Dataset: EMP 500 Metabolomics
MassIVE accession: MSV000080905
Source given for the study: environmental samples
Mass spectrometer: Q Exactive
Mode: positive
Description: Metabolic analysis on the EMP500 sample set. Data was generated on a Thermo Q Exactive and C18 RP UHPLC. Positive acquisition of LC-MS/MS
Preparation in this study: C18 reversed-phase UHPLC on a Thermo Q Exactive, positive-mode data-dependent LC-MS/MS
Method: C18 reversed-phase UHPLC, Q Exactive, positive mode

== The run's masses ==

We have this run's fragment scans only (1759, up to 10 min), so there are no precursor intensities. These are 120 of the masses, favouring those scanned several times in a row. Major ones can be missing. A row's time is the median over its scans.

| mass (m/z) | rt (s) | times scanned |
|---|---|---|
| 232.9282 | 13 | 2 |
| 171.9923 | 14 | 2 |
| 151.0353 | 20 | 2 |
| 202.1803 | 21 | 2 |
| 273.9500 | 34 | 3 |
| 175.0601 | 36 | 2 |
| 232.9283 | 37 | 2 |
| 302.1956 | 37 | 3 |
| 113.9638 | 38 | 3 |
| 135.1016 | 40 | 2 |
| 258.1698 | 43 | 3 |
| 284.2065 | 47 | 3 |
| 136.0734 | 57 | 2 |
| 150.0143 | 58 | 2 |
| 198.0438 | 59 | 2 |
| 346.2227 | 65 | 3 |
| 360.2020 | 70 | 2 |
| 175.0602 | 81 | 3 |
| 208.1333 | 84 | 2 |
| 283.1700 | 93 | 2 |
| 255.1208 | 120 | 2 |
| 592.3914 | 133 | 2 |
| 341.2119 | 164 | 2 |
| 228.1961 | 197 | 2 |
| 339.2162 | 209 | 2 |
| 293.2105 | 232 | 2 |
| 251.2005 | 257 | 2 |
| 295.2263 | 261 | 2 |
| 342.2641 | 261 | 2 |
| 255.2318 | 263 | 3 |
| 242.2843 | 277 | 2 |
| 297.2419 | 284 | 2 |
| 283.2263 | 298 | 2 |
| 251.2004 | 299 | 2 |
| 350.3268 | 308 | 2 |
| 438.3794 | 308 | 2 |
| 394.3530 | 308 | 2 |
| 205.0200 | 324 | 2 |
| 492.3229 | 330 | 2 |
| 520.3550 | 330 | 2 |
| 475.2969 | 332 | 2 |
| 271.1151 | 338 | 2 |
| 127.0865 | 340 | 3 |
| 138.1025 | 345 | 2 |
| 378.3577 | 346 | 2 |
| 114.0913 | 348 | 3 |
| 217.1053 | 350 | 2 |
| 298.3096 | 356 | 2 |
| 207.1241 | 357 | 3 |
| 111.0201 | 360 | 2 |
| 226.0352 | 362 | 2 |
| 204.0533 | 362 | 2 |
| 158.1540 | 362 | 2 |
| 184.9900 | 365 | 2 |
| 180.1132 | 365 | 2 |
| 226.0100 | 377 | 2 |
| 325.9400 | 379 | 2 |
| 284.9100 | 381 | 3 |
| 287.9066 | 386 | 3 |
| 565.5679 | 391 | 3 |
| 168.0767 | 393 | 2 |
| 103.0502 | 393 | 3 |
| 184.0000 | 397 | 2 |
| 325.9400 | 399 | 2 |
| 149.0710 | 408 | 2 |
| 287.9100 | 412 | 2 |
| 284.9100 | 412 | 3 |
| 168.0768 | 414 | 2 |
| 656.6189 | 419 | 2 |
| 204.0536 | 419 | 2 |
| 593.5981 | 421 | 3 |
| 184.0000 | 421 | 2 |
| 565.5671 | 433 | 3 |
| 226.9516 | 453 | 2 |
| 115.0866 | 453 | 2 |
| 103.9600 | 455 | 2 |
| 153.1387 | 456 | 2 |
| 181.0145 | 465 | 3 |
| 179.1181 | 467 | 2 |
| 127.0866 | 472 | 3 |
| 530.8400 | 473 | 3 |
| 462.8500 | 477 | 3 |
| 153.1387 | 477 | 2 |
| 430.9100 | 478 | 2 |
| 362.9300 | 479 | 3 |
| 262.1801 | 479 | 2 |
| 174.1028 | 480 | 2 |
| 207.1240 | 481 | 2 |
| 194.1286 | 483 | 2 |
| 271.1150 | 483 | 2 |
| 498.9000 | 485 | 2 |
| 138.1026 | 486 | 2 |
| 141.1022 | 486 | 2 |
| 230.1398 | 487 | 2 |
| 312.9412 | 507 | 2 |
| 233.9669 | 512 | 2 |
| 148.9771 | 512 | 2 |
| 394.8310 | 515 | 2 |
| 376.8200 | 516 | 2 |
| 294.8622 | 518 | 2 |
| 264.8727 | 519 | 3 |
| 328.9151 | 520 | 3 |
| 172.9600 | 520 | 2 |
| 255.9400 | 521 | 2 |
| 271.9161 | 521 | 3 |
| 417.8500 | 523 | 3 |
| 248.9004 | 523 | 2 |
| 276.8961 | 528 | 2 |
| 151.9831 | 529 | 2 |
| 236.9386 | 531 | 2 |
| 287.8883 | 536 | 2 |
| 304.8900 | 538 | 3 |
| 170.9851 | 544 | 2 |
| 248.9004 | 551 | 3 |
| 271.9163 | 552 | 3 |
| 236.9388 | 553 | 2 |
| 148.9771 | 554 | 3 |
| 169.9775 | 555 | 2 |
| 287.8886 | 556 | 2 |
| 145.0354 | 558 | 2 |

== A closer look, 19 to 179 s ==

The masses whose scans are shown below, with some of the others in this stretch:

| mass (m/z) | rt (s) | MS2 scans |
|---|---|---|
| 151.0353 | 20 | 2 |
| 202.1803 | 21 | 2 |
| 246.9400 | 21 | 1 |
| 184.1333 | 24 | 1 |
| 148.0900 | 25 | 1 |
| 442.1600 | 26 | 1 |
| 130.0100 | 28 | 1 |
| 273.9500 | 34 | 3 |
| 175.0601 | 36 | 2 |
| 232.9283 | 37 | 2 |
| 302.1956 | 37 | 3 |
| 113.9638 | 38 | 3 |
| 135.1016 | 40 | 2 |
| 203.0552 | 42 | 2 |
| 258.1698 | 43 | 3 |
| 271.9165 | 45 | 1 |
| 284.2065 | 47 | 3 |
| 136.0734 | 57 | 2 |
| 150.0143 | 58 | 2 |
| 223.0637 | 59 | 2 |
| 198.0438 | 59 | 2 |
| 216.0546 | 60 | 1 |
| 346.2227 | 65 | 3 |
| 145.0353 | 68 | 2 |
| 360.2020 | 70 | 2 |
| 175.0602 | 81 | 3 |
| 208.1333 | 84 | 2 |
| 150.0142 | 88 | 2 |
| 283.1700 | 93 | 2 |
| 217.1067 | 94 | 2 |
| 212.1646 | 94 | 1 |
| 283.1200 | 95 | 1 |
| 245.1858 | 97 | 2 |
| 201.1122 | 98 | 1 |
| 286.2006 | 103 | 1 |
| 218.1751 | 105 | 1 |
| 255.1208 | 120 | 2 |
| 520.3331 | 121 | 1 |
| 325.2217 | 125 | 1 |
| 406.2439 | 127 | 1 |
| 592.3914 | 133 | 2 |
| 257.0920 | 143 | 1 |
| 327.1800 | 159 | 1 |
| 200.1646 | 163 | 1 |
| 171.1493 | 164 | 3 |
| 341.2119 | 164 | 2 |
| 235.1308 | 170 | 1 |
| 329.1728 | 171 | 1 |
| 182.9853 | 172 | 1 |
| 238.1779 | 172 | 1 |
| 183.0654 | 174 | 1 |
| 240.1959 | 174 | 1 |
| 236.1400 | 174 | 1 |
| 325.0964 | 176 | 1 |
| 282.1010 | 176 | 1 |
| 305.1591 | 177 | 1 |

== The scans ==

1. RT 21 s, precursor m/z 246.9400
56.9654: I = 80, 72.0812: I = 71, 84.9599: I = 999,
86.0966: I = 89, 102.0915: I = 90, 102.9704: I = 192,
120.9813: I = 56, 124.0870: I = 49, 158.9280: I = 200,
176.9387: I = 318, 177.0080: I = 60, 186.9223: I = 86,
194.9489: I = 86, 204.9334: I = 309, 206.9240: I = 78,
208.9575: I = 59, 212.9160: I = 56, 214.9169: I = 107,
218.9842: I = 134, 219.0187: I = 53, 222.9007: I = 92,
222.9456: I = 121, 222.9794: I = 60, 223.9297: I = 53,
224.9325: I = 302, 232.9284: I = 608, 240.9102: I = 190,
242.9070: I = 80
Reads as inorganic or metal-containing ion. (p = 0.65)

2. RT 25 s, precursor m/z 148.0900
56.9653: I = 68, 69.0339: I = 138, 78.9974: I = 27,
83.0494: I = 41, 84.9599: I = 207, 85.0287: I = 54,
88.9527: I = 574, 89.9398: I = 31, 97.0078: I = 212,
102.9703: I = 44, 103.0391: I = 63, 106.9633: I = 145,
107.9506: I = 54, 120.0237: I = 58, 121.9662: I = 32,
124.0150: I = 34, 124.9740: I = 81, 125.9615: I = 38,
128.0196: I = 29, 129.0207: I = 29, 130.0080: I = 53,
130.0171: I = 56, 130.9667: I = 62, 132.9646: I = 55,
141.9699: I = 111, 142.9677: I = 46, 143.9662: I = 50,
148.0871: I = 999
Fragments with one fitting formula: 69.0339 C4H5O+.

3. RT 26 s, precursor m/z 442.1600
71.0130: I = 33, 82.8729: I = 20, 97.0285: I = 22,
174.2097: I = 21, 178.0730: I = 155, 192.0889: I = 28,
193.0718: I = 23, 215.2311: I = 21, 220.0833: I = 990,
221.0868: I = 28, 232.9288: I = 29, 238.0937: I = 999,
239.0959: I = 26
Ion C17H24N5O9+, likely [M+H]+ of C17H23N5O9; structure open. (p = 0.89). Class: Pteridines and derivatives.
Peaks:
178.0730 = C7H8N5O+
220.0833 = C9H10N5O2+

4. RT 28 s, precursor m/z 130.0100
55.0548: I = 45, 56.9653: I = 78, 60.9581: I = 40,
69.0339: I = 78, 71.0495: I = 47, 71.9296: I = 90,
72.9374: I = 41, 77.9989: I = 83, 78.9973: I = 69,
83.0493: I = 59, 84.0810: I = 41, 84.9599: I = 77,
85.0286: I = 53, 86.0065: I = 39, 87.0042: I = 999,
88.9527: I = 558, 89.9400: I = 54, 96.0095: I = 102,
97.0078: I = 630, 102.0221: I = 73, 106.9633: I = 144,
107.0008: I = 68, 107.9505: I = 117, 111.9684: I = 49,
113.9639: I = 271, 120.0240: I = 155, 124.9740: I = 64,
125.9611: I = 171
Precursor loses HNCO to 87.0042. Fragments with one fitting formula: 85.0286 C4H5O2+, 69.0339 C4H5O+.

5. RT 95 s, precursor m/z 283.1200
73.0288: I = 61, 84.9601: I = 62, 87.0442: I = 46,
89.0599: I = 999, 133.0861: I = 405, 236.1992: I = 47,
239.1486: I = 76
Candidate ion formulas, none certain: C11H23O6S+ 0.63. The first would be C11H22O6S as [M+H]+. Assuming C11H23O6S+: fragments: 239.1486 C10H23O6+, 133.0861 C6H13O3+, 89.0599 C4H9O2+, 87.0442 C4H7O2+, 73.0288 C3H5O2+.

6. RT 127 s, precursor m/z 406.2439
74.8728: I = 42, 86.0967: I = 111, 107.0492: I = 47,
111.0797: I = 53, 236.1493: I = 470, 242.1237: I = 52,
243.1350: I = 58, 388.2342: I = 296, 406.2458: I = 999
The ion is C19H36NO8+. This scan alone may not settle the call. (p = 0.95).
Peaks:
107.0492 = C7H7O+
111.0797 = C7H11O+
236.1493 = C10H22NO5+
242.1237 = C8H20NO7+
388.2342 = C19H34NO7+ loss of H2O
406.2458 = precursor

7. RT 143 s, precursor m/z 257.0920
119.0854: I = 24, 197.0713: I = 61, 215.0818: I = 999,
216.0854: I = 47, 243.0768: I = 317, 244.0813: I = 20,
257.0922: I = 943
Ion C14H13N2O3+, likely [M+H]+ of C14H12N2O3; structure open. (p = 0.98).
Candidates for C14H12N2O3 [M+H]+, with the chance of each:
Harmic Acid Methyl Ester, COC(=O)c1nccc2c1[nH]c1cc(OC)ccc12, p=9%
methyl 9-methyl-4-oxo-1H-pyrido[2,3-b]indole-2-carboxylate, COC(=O)c1cc(=O)c2c3ccccc3n(C)c2[nH]1, p=6%
COC(=O)c1cc2c([nH]c3ccc(O)cc32)c(C)n1 (in silico), p=4%
methyl 6-methoxy-9H-pyrido[3,4-b]indole-1-carboxylate, COC(=O)c1nccc2c1[nH]c1ccc(OC)cc12, p=4%
COC(=O)c1ncc(OC)c2c1[nH]c1ccccc12, p=3%
something else, p=74%
Peaks:
197.0713 = C12H9N2O+ loss of C2H4O2
215.0818 = C12H11N2O2+ loss of C2H2O
243.0768 = C13H11N2O3+ loss of CH2
257.0922 = precursor

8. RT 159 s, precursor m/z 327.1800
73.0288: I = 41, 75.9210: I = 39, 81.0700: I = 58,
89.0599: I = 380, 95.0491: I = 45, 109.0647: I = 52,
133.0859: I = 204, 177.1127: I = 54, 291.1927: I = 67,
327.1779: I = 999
Candidate ion formulas, none certain: C17H27O6+ 0.70. Assuming C17H27O6+: fragment formulas: 177.1127 C8H17O4+, 133.0859 C6H13O3+, 109.0647 C7H9O+, 95.0491 C6H7O+, 89.0599 C4H9O2+, 81.0700 C6H9+, 73.0288 C3H5O2+.

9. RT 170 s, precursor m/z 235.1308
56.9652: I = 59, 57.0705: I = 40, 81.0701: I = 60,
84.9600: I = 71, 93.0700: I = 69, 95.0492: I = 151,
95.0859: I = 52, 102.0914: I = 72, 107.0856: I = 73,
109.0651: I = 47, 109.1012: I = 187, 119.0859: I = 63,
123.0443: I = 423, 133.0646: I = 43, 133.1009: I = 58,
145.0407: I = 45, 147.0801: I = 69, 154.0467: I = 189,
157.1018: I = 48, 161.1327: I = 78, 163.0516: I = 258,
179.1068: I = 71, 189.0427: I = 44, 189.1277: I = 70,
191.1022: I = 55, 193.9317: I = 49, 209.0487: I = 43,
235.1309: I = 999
Best ion formula, uncertain: C12H20NaO3+. This spectrum alone may not be enough to confirm it. (p = 0.71).
Candidates for C12H20O3 [M+Na]+, with the chance of each:
Dihydrojasmonic Acid, CCCCCC1C(=O)CCC1CC(=O)O, p=18%
something else, p=82%
Peaks:
57.0705 = C4H9+
81.0701 = C6H9+
93.0700 = C7H9+
95.0492 = C6H7O+
95.0859 = C7H11+
107.0856 = C8H11+
109.0651 = C7H9O+
109.1012 = C8H13+
119.0859 = C9H11+
123.0443 = C7H7O2+
133.0646 = C9H9O+
133.1009 = C10H13+
147.0801 = C10H11O+
157.1018 = C12H13+
161.1327 = C12H17+
179.1068 = C11H15O2+
235.1309 = precursor

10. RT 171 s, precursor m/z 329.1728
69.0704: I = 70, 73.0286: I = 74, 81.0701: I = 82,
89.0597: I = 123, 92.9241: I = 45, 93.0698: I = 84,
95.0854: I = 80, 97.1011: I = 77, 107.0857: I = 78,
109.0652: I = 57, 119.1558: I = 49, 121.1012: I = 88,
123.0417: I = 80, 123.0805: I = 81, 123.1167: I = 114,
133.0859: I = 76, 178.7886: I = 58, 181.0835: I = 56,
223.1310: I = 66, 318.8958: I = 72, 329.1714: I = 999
Ion C18H26NaO4+, likely [M+Na]+ of C18H26O4; structure open. This scan alone may not settle the call. (p = 0.88).
Peaks:
69.0704 = C5H9+
73.0286 = C3H5O2+
81.0701 = C6H9+
93.0698 = C7H9+
95.0854 = C7H11+
97.1011 = C7H13+
107.0857 = C8H11+
109.0652 = C7H9O+
121.1012 = C9H13+
123.0417 = C5H8NaO2+
123.0805 = C8H11O+
123.1167 = C9H15+
181.0835 = C8H14NaO3+
223.1310 = C11H20NaO3+
329.1714 = precursor

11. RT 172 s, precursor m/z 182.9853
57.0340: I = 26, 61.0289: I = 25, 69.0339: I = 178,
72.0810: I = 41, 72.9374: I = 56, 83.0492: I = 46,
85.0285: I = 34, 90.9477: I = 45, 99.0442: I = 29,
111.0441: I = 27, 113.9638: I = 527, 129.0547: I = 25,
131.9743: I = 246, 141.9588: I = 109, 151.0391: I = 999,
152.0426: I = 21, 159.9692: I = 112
Reads as inorganic or metal-containing ion. (p = 0.80)

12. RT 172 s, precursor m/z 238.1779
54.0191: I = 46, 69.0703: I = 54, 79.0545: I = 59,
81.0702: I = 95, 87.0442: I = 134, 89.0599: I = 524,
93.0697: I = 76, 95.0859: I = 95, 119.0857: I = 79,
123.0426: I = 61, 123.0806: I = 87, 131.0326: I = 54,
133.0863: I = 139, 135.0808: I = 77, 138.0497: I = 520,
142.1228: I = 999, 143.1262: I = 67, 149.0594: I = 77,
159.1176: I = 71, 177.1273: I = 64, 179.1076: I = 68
Ion C12H25NNaO2+, likely [M+Na]+ of C12H25NO2; structure open. Another ion of the same compound would help confirm this. (p = 0.82).
Peaks:
69.0703 = C5H9+
79.0545 = C6H7+
81.0702 = C6H9+
87.0442 = C4H7O2+
93.0697 = C7H9+
95.0859 = C7H11+
119.0857 = C9H11+
123.0426 = C5H8NaO2+
123.0806 = C8H11O+
142.1228 = C8H16NO+ loss of C4H9NaO

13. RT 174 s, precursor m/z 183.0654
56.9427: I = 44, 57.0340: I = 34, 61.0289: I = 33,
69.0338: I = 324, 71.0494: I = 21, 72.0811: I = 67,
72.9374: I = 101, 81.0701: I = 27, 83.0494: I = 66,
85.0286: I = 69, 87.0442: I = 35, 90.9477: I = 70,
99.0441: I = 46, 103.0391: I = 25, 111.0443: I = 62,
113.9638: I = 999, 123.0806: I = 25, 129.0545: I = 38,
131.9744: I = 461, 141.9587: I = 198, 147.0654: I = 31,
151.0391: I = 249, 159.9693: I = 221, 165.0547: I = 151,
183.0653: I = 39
Ion C9H11O4+, likely [M+H]+ of C9H10O4; structure open. Some main peaks are unassigned, so the spectrum may be mixed.

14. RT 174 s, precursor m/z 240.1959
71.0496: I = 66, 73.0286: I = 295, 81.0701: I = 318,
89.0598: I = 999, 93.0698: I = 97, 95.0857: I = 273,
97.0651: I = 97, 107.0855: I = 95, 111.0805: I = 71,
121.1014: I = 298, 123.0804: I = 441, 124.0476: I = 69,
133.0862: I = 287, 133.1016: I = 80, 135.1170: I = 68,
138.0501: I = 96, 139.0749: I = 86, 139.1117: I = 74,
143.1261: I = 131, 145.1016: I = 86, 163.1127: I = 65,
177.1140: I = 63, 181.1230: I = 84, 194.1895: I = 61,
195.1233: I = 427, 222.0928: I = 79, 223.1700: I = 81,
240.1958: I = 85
Ion C14H26NO2+, likely [M+NH4]+ of C14H22O2; structure open. (p = 0.83).
Peaks:
71.0496 = C4H7O+
73.0286 = C3H5O2+
81.0701 = C6H9+
93.0698 = C7H9+
95.0857 = C7H11+
97.0651 = C6H9O+
107.0855 = C8H11+
111.0805 = C7H11O+
121.1014 = C9H13+
123.0804 = C8H11O+
135.1170 = C10H15+
139.0749 = C8H11O2+
139.1117 = C9H15O+
145.1016 = C11H13+
163.1127 = C11H15O+
181.1230 = C11H17O2+ loss of C3H9N
194.1895 = C13H24N+ loss of CH2O2
223.1700 = C14H23O2+ loss of NH3
240.1958 = precursor

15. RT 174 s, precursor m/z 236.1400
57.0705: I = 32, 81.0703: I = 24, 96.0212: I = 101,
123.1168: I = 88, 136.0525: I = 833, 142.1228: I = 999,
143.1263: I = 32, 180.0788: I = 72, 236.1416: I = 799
Best ion formula, uncertain: C11H23ClNO2+. This scan alone may not settle the call. (p = 0.64).
Candidates for C11H22ClNO2 [M+H]+, with the chance of each:
CC1(C)CC(O)CC(C)(C)N1OCCCl (in silico), p=10%
something else, p=90%
Peaks:
96.0212 = C2H7ClNO+
123.1168 = C9H15+
136.0525 = C5H11ClNO+
142.1228 = C8H16NO+ loss of C3H7ClO
180.0788 = C7H15ClNO2+ loss of C4H8
236.1416 = precursor

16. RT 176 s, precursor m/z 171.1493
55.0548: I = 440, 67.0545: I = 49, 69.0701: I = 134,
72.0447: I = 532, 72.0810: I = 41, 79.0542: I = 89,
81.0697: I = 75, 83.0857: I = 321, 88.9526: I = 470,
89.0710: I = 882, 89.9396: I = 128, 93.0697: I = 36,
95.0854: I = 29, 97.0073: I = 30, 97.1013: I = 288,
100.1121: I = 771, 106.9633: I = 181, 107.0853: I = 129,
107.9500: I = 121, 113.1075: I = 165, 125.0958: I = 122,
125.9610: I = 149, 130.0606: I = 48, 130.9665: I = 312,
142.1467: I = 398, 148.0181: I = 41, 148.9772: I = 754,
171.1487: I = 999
Ion C9H19N2O+, likely [M+H]+ of C9H18N2O; structure open. (p = 0.88).
Candidates for C9H18N2O [M+H]+, with the chance of each:
3-Cyclohexyl-1,1-dimethylurea, CN(C)C(=O)NC1CCCCC1, p=32%
1-Cyclohexyl-3-ethylurea, CCNC(=O)NC1CCCCC1, p=4%
something else, p=64%
Peaks:
55.0548 = C4H7+
67.0545 = C5H7+
69.0701 = C5H9+
72.0447 = C3H6NO+ loss of C6H13N
72.0810 = C4H10N+ loss of C5H9NO
79.0542 = C6H7+
81.0697 = C6H9+ loss of C3H10N2O
83.0857 = C6H11+ loss of C3H8N2O
89.0710 = C3H9N2O+ loss of C6H10
93.0697 = C7H9+
97.1013 = C7H13+ loss of C2H6N2O
100.1121 = C6H14N+ loss of C3H5NO
107.0853 = C8H11+
113.1075 = C6H13N2+ loss of C3H6O
125.0958 = C8H13O+ loss of CH6N2
171.1487 = precursor

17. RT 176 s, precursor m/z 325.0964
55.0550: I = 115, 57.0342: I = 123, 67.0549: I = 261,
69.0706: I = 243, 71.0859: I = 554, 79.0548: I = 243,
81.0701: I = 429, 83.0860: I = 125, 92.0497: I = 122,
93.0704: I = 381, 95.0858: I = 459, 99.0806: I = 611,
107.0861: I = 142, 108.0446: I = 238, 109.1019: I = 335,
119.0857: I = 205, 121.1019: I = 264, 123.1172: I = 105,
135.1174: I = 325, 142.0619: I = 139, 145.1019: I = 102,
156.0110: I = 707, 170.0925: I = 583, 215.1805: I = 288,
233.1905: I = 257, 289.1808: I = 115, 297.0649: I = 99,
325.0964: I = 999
Ion C13H17N4O4S+, likely [M+H]+ of C13H16N4O4S; structure open. This scan alone may not settle the call. (p = 0.93).
Peaks:
55.0550 = C4H7+
57.0342 = C3H5O+
67.0549 = C5H7+
69.0706 = C5H9+
71.0859 = C5H11+
79.0548 = C6H7+
81.0701 = C6H9+
83.0860 = C6H11+
92.0497 = C6H6N+
93.0704 = C7H9+
95.0858 = C7H11+
99.0806 = C6H11O+
107.0861 = C8H11+
108.0446 = C6H6NO+
109.1019 = C8H13+
119.0857 = C9H11+
121.1019 = C9H13+
123.1172 = C9H15+
135.1174 = C10H15+
142.0619 = C5H8N3O2+
145.1019 = C11H13+
156.0110 = C6H6NO2S+
170.0925 = C7H12N3O2+
297.0649 = C11H13N4O4S+ loss of C2H4
325.0964 = precursor

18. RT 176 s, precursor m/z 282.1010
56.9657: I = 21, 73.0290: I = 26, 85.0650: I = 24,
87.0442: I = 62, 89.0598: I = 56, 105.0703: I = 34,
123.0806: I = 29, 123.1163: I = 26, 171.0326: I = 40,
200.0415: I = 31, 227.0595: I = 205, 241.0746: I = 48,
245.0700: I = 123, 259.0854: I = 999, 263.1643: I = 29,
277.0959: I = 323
Fragments with one fitting formula: 89.0598 C4H9O2+, 87.0442 C4H7O2+.

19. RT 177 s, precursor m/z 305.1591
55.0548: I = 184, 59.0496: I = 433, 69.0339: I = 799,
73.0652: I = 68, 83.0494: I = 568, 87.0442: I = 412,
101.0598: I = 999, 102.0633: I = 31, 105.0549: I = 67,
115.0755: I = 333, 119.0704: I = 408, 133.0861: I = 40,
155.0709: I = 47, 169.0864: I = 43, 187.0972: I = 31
Ion C14H25O7+, likely [M+H]+ of C14H24O7; structure open. (p = 0.82).
Peaks:
55.0548 = C4H7+
59.0496 = C3H7O+
69.0339 = C4H5O+
73.0652 = C4H9O+
83.0494 = C5H7O+
87.0442 = C4H7O2+
101.0598 = C5H9O2+
105.0549 = C4H9O3+
115.0755 = C6H11O2+
119.0704 = C5H11O3+
133.0861 = C6H13O3+
155.0709 = C8H11O3+
169.0864 = C9H13O3+

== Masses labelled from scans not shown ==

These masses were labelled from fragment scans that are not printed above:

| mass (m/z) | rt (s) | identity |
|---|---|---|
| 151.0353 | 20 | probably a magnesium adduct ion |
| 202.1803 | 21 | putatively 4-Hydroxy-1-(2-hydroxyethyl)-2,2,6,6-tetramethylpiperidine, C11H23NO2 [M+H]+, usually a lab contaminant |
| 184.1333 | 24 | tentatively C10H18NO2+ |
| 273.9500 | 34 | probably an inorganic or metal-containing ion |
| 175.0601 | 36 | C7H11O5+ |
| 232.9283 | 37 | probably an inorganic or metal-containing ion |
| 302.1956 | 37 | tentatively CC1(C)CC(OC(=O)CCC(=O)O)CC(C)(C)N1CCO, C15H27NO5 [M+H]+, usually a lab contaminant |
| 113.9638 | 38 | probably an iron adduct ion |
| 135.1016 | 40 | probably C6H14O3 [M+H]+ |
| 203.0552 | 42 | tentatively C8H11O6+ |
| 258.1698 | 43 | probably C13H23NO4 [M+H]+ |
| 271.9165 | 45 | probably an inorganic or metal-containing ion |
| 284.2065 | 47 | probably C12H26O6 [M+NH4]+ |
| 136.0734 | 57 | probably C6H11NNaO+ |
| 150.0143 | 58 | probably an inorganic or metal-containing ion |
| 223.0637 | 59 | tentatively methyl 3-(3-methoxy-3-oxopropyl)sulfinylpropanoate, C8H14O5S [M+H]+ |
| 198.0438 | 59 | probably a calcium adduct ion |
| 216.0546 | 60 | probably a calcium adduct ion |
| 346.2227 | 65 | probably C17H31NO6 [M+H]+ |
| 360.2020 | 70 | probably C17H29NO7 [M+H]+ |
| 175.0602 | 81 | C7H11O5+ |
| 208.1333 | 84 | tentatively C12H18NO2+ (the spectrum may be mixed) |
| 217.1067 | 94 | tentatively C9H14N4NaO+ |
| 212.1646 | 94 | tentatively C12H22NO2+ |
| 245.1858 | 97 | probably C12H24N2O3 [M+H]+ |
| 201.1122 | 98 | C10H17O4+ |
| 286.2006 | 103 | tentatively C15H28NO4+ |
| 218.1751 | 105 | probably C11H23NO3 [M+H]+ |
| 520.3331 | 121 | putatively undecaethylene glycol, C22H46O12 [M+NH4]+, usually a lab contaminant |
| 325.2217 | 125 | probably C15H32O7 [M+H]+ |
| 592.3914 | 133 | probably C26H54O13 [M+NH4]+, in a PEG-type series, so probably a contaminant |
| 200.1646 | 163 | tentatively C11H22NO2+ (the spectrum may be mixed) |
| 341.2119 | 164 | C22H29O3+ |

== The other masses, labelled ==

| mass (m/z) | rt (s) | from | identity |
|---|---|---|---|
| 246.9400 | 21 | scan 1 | probably an inorganic or metal-containing ion |
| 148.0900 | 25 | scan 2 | unlabelled |
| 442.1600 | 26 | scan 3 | probably C17H23N5O9 [M+H]+ |
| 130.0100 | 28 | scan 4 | unlabelled |
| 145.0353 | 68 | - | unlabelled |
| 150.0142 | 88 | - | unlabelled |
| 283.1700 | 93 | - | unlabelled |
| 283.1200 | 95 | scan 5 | unlabelled |
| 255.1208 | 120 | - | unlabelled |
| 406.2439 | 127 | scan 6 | probably C19H36NO8+ |
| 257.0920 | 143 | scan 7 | probably C14H12N2O3 [M+H]+ |
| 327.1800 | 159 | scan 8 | unlabelled |
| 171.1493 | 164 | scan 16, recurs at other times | probably C9H18N2O [M+H]+ (perhaps background, or a peak's tail) |
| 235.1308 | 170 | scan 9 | tentatively C12H20NaO3+ |
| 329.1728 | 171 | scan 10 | probably C18H26O4 [M+Na]+ |
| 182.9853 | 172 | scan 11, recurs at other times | probably an inorganic or metal-containing ion (perhaps background, or a peak's tail) |
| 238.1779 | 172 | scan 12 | probably C12H25NO2 [M+Na]+ |
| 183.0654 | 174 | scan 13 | probably C9H10O4 [M+H]+ (the spectrum may be mixed) |
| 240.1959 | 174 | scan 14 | probably C14H22O2 [M+NH4]+ |
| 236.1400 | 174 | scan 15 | tentatively C11H23ClNO2+ |
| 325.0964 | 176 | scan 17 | probably C13H16N4O4S [M+H]+ |
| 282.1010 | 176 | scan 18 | unlabelled |
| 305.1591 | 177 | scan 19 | probably C14H24O7 [M+H]+ |